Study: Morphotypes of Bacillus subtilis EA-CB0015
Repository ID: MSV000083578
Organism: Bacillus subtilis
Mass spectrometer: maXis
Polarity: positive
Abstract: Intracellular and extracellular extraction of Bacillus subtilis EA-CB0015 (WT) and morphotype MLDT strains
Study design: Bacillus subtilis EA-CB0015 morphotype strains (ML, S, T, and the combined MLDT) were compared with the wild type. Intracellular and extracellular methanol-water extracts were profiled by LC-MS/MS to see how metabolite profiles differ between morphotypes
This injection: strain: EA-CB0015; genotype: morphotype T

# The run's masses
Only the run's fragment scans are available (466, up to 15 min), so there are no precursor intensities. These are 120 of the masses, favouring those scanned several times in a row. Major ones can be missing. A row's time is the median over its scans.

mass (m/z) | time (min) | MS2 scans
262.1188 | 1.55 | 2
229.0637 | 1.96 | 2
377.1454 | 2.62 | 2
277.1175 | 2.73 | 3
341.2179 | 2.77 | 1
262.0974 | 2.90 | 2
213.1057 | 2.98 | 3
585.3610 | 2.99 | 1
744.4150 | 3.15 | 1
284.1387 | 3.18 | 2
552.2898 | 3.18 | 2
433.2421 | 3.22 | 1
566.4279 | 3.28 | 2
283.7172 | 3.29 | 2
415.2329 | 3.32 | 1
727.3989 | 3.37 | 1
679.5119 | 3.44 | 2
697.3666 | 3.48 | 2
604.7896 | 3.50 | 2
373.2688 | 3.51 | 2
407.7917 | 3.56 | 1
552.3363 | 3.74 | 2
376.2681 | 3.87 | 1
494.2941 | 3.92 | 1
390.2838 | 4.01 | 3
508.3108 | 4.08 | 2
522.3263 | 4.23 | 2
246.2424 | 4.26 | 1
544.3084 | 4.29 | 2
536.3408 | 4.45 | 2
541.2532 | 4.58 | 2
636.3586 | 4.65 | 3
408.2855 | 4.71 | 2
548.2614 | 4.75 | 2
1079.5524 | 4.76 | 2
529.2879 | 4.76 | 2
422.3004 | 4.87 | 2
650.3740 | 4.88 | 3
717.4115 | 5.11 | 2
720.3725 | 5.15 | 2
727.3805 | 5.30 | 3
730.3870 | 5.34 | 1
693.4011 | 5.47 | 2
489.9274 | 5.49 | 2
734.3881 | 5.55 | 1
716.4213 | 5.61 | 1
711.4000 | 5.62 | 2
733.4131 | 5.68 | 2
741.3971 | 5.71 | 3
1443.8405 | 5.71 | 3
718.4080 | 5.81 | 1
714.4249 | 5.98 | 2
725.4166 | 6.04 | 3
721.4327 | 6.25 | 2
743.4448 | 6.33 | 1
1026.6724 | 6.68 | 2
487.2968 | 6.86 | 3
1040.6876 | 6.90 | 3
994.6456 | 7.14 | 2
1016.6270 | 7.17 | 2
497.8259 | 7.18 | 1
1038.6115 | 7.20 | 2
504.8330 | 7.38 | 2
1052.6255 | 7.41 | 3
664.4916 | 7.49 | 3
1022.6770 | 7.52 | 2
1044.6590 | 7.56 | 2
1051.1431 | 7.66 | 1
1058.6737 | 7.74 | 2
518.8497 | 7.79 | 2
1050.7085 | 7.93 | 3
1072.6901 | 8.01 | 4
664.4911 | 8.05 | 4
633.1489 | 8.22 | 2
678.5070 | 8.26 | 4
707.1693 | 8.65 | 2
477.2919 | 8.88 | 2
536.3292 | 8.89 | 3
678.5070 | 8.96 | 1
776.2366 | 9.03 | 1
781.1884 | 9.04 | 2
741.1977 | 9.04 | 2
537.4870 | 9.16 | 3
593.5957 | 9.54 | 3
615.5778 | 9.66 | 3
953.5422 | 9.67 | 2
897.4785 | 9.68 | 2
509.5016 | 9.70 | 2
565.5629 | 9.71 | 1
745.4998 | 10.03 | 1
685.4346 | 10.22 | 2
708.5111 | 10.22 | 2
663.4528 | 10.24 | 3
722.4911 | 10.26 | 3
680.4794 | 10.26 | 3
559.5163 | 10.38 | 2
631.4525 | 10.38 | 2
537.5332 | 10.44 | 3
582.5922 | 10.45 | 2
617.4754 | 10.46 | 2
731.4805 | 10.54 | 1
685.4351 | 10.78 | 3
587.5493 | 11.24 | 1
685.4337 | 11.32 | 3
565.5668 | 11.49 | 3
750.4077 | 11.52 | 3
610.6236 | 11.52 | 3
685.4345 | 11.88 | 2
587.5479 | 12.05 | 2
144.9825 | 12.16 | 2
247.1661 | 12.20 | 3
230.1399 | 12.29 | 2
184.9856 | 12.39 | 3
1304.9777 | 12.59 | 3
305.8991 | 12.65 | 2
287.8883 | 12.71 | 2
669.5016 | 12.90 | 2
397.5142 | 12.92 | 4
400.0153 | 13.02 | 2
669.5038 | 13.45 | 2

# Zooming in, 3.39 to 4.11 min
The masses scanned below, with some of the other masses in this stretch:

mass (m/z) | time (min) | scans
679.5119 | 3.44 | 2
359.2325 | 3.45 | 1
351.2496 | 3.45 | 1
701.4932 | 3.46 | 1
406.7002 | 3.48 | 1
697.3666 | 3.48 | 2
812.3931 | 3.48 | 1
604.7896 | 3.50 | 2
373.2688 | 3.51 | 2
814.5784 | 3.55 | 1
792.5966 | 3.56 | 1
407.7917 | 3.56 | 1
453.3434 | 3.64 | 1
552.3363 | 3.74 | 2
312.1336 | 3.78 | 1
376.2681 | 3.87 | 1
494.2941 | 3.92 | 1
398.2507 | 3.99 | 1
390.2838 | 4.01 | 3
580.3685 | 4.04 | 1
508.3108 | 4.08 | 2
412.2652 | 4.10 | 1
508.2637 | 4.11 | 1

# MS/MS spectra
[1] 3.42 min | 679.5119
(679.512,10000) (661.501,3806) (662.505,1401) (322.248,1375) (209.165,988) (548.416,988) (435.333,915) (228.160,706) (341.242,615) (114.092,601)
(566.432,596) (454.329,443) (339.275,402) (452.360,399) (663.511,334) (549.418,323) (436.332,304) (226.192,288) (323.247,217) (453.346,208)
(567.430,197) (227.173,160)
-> Ion formula probably C36H67N6O6+. Likely class: Lactams.
Peak formulas, by exact mass: 114.092 = C6H12NO+ | 209.165 = C12H21N2O+ | 226.192 = C12H24N3O+ | 228.160 = C12H22NO3+ | 436.332 = C23H42N5O3+ | 452.360 = C24H46N5O3+ | 453.346 = C24H45N4O4+ | 454.329 = C24H44N3O5+ | 548.416 = C30H54N5O4+ | 661.501 = C36H65N6O5+ (loss of H2O) | 679.512 = C36H67N6O6+ precursor

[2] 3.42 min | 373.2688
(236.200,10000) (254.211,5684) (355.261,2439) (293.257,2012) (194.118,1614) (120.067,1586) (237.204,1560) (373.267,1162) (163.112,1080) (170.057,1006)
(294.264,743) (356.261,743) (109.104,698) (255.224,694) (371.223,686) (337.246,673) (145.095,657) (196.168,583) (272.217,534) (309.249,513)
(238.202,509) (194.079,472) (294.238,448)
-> Ion formula probably C19H37N2O5+. This scan alone may not settle the call.
Peak formulas, by exact mass: 120.067 = C4H10NO3+ | 163.112 = C11H15O+ | 194.118 = C11H16NO2+ | 236.200 = C15H26NO+ | 254.211 = C15H28NO2+ | 293.257 = C18H33N2O+ (loss of CH4O4) | 355.261 = C19H35N2O4+ (loss of H2O) | 373.267 = C19H37N2O5+ precursor
Structure candidates for C19H36N2O5 [M+H]+, most likely first: Lipoxamycin, CC(C)CCCC(=O)CCCCCCC(=O)CCN(O)C(=O)C(N)CO, p=0.24 | CCCCCCCCCCCCCC(=O)NCC(=O)NC(CO)C(=O)O, p=0.09 | 2-amino-N-(3,10-dioxohexadecyl)-N,3-dihydroxypropanamide, CCCCCCC(=O)CCCCCCC(=O)CCN(O)C(=O)C(N)CO, p=0.03 | something else, p=0.64

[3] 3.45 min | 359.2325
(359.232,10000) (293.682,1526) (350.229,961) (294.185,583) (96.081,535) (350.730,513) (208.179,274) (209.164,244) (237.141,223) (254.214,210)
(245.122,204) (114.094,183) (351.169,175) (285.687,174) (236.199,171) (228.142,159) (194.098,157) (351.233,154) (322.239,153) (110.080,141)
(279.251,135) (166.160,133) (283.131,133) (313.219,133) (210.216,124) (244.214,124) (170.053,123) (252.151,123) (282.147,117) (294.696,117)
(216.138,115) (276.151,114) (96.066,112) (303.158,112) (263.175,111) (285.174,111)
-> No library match. No formula scored well. Low-mass fragments fit 166.160 C11H20N+, 96.081 C6H10N+.

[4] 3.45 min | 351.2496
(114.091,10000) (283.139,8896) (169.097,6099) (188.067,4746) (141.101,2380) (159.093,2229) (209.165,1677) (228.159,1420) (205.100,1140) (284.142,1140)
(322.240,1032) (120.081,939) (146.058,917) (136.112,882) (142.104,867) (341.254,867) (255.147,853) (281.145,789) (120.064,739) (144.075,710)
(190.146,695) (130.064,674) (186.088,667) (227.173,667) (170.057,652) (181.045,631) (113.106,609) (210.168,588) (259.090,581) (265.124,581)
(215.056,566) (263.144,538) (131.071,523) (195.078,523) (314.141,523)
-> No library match. No formula scored well. Low-mass fragments fit 120.081 C8H10N+, 113.106 C6H13N2+.

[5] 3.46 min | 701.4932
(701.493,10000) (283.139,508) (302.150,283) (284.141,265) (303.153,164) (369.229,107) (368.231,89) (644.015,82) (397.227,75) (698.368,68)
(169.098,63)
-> Tentatively O=C1CCCCCNC(=O)CCCCCNC(=O)CCCCCNC(=O)CCCCCNC(=O)CCCCCNC(=O)CCCCCN1 (C36H66N6O6, [M+Na]+). This ion alone may not settle the call.

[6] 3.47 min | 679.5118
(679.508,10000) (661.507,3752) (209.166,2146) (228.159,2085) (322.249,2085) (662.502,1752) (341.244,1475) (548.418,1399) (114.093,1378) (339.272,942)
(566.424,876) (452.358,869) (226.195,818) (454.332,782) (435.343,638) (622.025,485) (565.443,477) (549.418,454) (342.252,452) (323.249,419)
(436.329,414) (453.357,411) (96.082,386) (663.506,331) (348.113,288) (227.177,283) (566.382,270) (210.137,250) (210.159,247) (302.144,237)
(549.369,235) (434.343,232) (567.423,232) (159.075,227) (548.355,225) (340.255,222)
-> Elutes with scan 5, and the two masses fit one molecule, C36H66N6O6, as [M+Na]+ there and [M+H]+ here. That would make the ion C36H67N6O6+.
Peak formulas, by exact mass: 96.082 = C6H10N+ | 114.093 = C6H12NO+ | 209.166 = C12H21N2O+ | 227.177 = C12H23N2O2+ | 228.159 = C12H22NO3+ | 302.144 = C11H20N5O5+ | 322.249 = C18H32N3O2+ | 323.249 = C22H31N2+ | 340.255 = C13H34N5O5+ | 436.329 = C23H42N5O3+ | 454.332 = C24H44N3O5+ | 549.369 = C29H49N4O6+ | 566.424 = C30H56N5O5+ | 567.423 = C29H55N6O5+ | 661.507 = C36H65N6O5+ (loss of H2O) | 679.508 = C36H67N6O6+ precursor

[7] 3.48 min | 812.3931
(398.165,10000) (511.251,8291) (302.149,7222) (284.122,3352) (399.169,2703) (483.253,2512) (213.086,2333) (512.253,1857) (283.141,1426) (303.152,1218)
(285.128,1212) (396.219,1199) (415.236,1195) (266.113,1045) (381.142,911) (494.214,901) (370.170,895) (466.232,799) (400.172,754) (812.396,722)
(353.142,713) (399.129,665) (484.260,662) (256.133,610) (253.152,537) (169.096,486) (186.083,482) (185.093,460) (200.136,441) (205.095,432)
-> Ion C38H54N9O11+, likely [M+H]+ of C38H53N9O11; structure open.
Peak formulas, by exact mass: 185.093 = C8H13N2O3+ | 812.396 = C38H54N9O11+ precursor

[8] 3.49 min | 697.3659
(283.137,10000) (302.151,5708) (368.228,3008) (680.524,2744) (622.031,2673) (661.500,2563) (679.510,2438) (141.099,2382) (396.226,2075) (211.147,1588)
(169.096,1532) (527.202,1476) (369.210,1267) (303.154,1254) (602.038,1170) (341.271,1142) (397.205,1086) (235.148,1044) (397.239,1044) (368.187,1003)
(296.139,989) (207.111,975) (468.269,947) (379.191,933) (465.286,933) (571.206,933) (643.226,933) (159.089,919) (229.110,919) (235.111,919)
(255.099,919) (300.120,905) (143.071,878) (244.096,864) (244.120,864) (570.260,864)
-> Ion C34H49N8O8+, likely [M+H]+ of C34H48N8O8; structure open. Likely class: Polypeptides. This scan alone may not settle the call.
Peak formulas, by exact mass: 143.071 = C7H11O3+ | 159.089 = C5H11N4O2+ | 211.147 = C16H19+ | 235.148 = C18H19+ | 296.139 = C17H18N3O2+ | 302.151 = C16H20N3O3+ | 527.202 = C23H27N8O7+
Structure candidates for C34H48N8O8 [M+H]+, most likely first: CCC(C)C(NC(=O)C(CC(N)=O)NC(=O)C(C)NC(=O)C1CCCN1)C(=O)N1CCCC1C(=O)NC(Cc1c[nH]c2ccccc12)C(=O)O (in silico), p=0.15 | something else, p=0.85

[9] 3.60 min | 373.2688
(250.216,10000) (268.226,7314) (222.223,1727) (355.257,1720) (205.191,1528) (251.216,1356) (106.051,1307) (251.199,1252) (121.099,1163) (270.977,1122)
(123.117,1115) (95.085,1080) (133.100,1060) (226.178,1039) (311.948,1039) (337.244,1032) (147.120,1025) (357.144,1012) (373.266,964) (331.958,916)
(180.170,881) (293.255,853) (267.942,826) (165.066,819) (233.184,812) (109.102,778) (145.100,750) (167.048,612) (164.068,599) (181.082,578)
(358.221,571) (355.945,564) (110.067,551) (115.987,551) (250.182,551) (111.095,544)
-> Ion formula probably C19H37N2O5+.
Peak formulas, by exact mass: 95.085 = C7H11+ | 106.051 = C3H8NO3+ | 109.102 = C8H13+ | 123.117 = C9H15+ | 133.100 = C10H13+ | 165.066 = C8H9N2O2+ | 181.082 = C5H13N2O5+ | 205.191 = C10H25N2O2+ | 222.223 = C15H28N+ | 250.216 = C16H28NO+ | 268.226 = C16H30NO2+ | 355.257 = C19H35N2O4+ (loss of H2O)

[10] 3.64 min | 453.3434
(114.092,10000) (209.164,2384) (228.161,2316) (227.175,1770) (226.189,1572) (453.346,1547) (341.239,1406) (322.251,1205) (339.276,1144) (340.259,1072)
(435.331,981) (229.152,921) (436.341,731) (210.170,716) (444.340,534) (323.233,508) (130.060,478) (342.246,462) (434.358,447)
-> Tentatively O=C1CCCCCNC(=O)CCCCCNC(=O)CCCCCNC(=O)CCCCCN1 (C24H44N4O4, [M+H]+).
Peak formulas, by exact mass: 114.092 = C6H12NO+ | 130.060 = C4H8N3O2+ | 209.164 = C12H21N2O+ | 227.175 = C12H23N2O2+ | 228.161 = C12H22NO3+ | 323.233 = C18H31N2O3+ | 339.276 = C18H35N4O2+ | 340.259 = C18H34N3O3+ | 342.246 = C22H32NO2+ | 435.331 = C24H43N4O3+ (loss of H2O) | 453.346 = C24H45N4O4+ precursor
Structure candidates for C24H44N4O4 [M+H]+, most likely first: O=C1CCCCCNC(=O)CCCCCNC(=O)CCCCCNC(=O)CCCCCN1, p=0.51 | something else, p=0.49

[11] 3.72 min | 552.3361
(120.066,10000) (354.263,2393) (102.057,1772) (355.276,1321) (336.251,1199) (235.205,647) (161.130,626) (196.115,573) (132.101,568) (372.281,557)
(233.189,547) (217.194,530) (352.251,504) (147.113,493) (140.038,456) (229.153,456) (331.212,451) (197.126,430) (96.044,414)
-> Ion formula probably C26H50NO11+. This scan alone may not settle the call.
Peak formulas, by exact mass: 96.044 = C5H6NO+ | 102.057 = C4H8NO2+ | 120.066 = C4H10NO3+ | 132.101 = C6H14NO2+ | 217.194 = C16H25+ | 233.189 = C16H25O+ | 235.205 = C16H27O+ | 331.212 = C17H31O6+ | 354.263 = C20H36NO4+

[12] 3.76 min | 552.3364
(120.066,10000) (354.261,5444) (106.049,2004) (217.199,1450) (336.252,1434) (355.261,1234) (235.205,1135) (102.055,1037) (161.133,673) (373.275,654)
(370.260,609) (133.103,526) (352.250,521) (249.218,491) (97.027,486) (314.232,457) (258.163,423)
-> Ion formula probably C26H50NO11+. This scan alone may not settle the call.
Peak formulas, by exact mass: 97.027 = C5H5O2+ | 102.055 = C4H8NO2+ | 106.049 = C3H8NO3+ | 120.066 = C4H10NO3+ | 133.103 = C10H13+ | 161.133 = C12H17+ | 235.205 = C16H27O+ | 314.232 = C17H32NO4+ | 355.261 = C24H35O2+ | 370.260 = C20H36NO5+ | 373.275 = C24H37O3+

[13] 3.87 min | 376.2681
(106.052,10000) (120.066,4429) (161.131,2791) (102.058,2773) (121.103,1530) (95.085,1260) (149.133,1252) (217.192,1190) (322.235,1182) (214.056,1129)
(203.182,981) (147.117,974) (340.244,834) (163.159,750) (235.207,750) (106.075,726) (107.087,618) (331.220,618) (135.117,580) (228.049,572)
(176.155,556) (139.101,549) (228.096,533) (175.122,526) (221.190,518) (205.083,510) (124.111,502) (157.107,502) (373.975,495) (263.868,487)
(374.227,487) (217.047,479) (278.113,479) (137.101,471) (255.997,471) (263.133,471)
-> Ion formula probably C19H38NO6+.
Peak formulas, by exact mass: 95.085 = C7H11+ | 106.052 = C3H8NO3+ | 107.087 = C8H11+ | 120.066 = C4H10NO3+ | 135.117 = C10H15+ | 147.117 = C11H15+ | 149.133 = C11H17+ | 203.182 = C15H23+ | 235.207 = C16H27O+

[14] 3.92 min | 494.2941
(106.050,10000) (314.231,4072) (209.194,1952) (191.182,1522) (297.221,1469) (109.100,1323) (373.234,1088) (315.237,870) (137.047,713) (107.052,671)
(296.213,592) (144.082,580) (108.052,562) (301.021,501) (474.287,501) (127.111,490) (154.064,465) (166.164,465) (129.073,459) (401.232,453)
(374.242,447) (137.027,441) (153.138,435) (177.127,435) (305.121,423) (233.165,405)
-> Ion formula probably C23H44NO10+. This scan alone may not settle the call.
Peak formulas, by exact mass: 106.050 = C3H8NO3+ | 109.100 = C8H13+ | 127.111 = C8H15O+ | 144.082 = C10H10N+ | 154.064 = C11H8N+ | 177.127 = C12H17O+ | 191.182 = C14H23+ | 297.221 = C21H29O+ | 314.231 = C17H32NO4+

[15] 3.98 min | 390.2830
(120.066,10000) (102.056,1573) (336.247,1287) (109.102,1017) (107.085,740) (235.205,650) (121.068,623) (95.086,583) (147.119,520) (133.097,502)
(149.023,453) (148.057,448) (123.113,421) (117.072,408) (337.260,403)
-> Ion C20H40NO6+, likely [M+H]+ of C20H39NO6; structure open.
Peak formulas, by exact mass: 95.086 = C7H11+ | 102.056 = C4H8NO2+ | 107.085 = C8H11+ | 109.102 = C8H13+ | 120.066 = C4H10NO3+ | 147.119 = C11H15+ | 149.023 = C8H5O3+ | 337.260 = C17H37O6+ (loss of C3H3N)

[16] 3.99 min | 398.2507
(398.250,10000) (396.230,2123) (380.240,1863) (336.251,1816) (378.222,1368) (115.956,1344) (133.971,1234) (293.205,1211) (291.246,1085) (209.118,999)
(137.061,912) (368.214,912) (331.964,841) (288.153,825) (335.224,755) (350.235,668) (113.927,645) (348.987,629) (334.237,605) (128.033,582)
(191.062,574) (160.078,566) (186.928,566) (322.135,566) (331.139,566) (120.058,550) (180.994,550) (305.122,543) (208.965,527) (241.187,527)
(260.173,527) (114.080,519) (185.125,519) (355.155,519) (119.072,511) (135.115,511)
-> The ion is C19H37NNaO6+. This ion alone may not settle the call.

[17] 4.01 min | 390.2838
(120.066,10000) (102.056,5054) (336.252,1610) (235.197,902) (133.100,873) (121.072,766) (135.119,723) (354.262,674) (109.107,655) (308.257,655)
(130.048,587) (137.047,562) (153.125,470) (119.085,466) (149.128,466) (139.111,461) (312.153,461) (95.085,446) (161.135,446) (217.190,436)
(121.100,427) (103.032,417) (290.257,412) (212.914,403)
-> Ion C20H40NO6+, likely [M+H]+ of C20H39NO6; structure open.
Peak formulas, by exact mass: 95.085 = C7H11+ | 102.056 = C4H8NO2+ | 119.085 = C9H11+ | 120.066 = C4H10NO3+ | 133.100 = C10H13+ | 308.257 = C19H34NO2+ | 354.262 = C20H36NO4+ (loss of 2 H2O)

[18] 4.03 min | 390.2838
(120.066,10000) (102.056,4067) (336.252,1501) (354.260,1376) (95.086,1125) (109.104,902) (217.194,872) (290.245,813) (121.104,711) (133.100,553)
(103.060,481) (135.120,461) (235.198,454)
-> Ion C20H40NO6+, likely [M+H]+ of C20H39NO6; structure open.
Peak formulas, by exact mass: 95.086 = C7H11+ | 102.056 = C4H8NO2+ | 120.066 = C4H10NO3+ | 133.100 = C10H13+

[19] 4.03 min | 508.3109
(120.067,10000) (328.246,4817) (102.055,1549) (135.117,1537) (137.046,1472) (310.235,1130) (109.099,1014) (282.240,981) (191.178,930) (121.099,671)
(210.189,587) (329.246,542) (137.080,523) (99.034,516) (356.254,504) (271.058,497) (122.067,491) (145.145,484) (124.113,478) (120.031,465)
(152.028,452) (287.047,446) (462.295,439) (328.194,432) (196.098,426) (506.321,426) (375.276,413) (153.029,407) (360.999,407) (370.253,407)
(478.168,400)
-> Ion formula probably C24H46NO10+.
Peak formulas, by exact mass: 102.055 = C4H8NO2+ | 120.067 = C4H10NO3+ | 124.113 = C8H14N+ | 135.117 = C10H15+ | 137.046 = C4H9O5+ | 137.080 = C5H13O4+ | 196.098 = C10H14NO3+ | 329.246 = C22H33O2+ | 375.276 = C20H39O6+
Structure candidates for C24H45NO10 [M+H]+, most likely first: Broussonetine A, O=C(CCCO)CCCCCCCCCC1NC(CO)C(O)C1OC1OC(CO)C(O)C(O)C1O, p=0.15 | Broussonetine B, O=C(CCCCO)CCCCCCCCC1NC(CO)C(O)C1OC1OC(CO)C(O)C(O)C1O, p=0.11 | O=C(O)CC(CCCCCCCCCC1CCC(O)C(CO)N1)OC1OC(CO)C(O)C(O)C1O, p=0.04 | something else, p=0.70

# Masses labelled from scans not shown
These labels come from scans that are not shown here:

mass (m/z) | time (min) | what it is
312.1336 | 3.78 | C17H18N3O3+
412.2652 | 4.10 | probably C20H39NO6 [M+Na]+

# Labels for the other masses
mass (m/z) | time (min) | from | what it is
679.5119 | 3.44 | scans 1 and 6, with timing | probably [M+H]+ of the molecule that gives 701.4932 (C36H66N6O6), usually a lab contaminant
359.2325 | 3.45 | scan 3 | unassigned
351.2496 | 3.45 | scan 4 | unassigned
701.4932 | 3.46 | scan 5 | tentatively O=C1CCCCCNC(=O)CCCCCNC(=O)CCCCCNC(=O)CCCCCNC(=O)CCCCCNC(=O)CCCCCN1, C36H66N6O6 [M+Na]+, usually a lab contaminant
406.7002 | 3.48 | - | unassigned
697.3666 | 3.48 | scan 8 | probably C34H48N8O8 [M+H]+
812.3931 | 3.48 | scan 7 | probably C38H53N9O11 [M+H]+
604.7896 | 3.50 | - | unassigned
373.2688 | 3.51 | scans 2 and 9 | tentatively C19H37N2O5+
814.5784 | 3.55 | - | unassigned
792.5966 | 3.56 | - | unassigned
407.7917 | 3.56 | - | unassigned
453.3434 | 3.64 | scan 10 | tentatively O=C1CCCCCNC(=O)CCCCCNC(=O)CCCCCNC(=O)CCCCCN1, C24H44N4O4 [M+H]+, usually a lab contaminant
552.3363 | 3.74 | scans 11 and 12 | tentatively C26H50NO11+
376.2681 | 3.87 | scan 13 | tentatively C19H38NO6+
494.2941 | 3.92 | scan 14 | tentatively C23H44NO10+
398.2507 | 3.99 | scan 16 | probably C19H37NNaO6+
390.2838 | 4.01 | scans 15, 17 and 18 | probably C20H39NO6 [M+H]+
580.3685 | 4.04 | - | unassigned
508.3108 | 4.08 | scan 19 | tentatively C24H46NO10+
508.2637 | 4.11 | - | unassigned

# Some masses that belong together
- At 3.46 min, 2 masses probably come from one molecule, tentatively O=C1CCCCCNC(=O)CCCCCNC(=O)CCCCCNC(=O)CCCCCNC(=O)CCCCCNC(=O)CCCCCN1 (C36H66N6O6), usually a lab contaminant: 701.4932 [M+Na]+ and 679.5119 [M+H]+.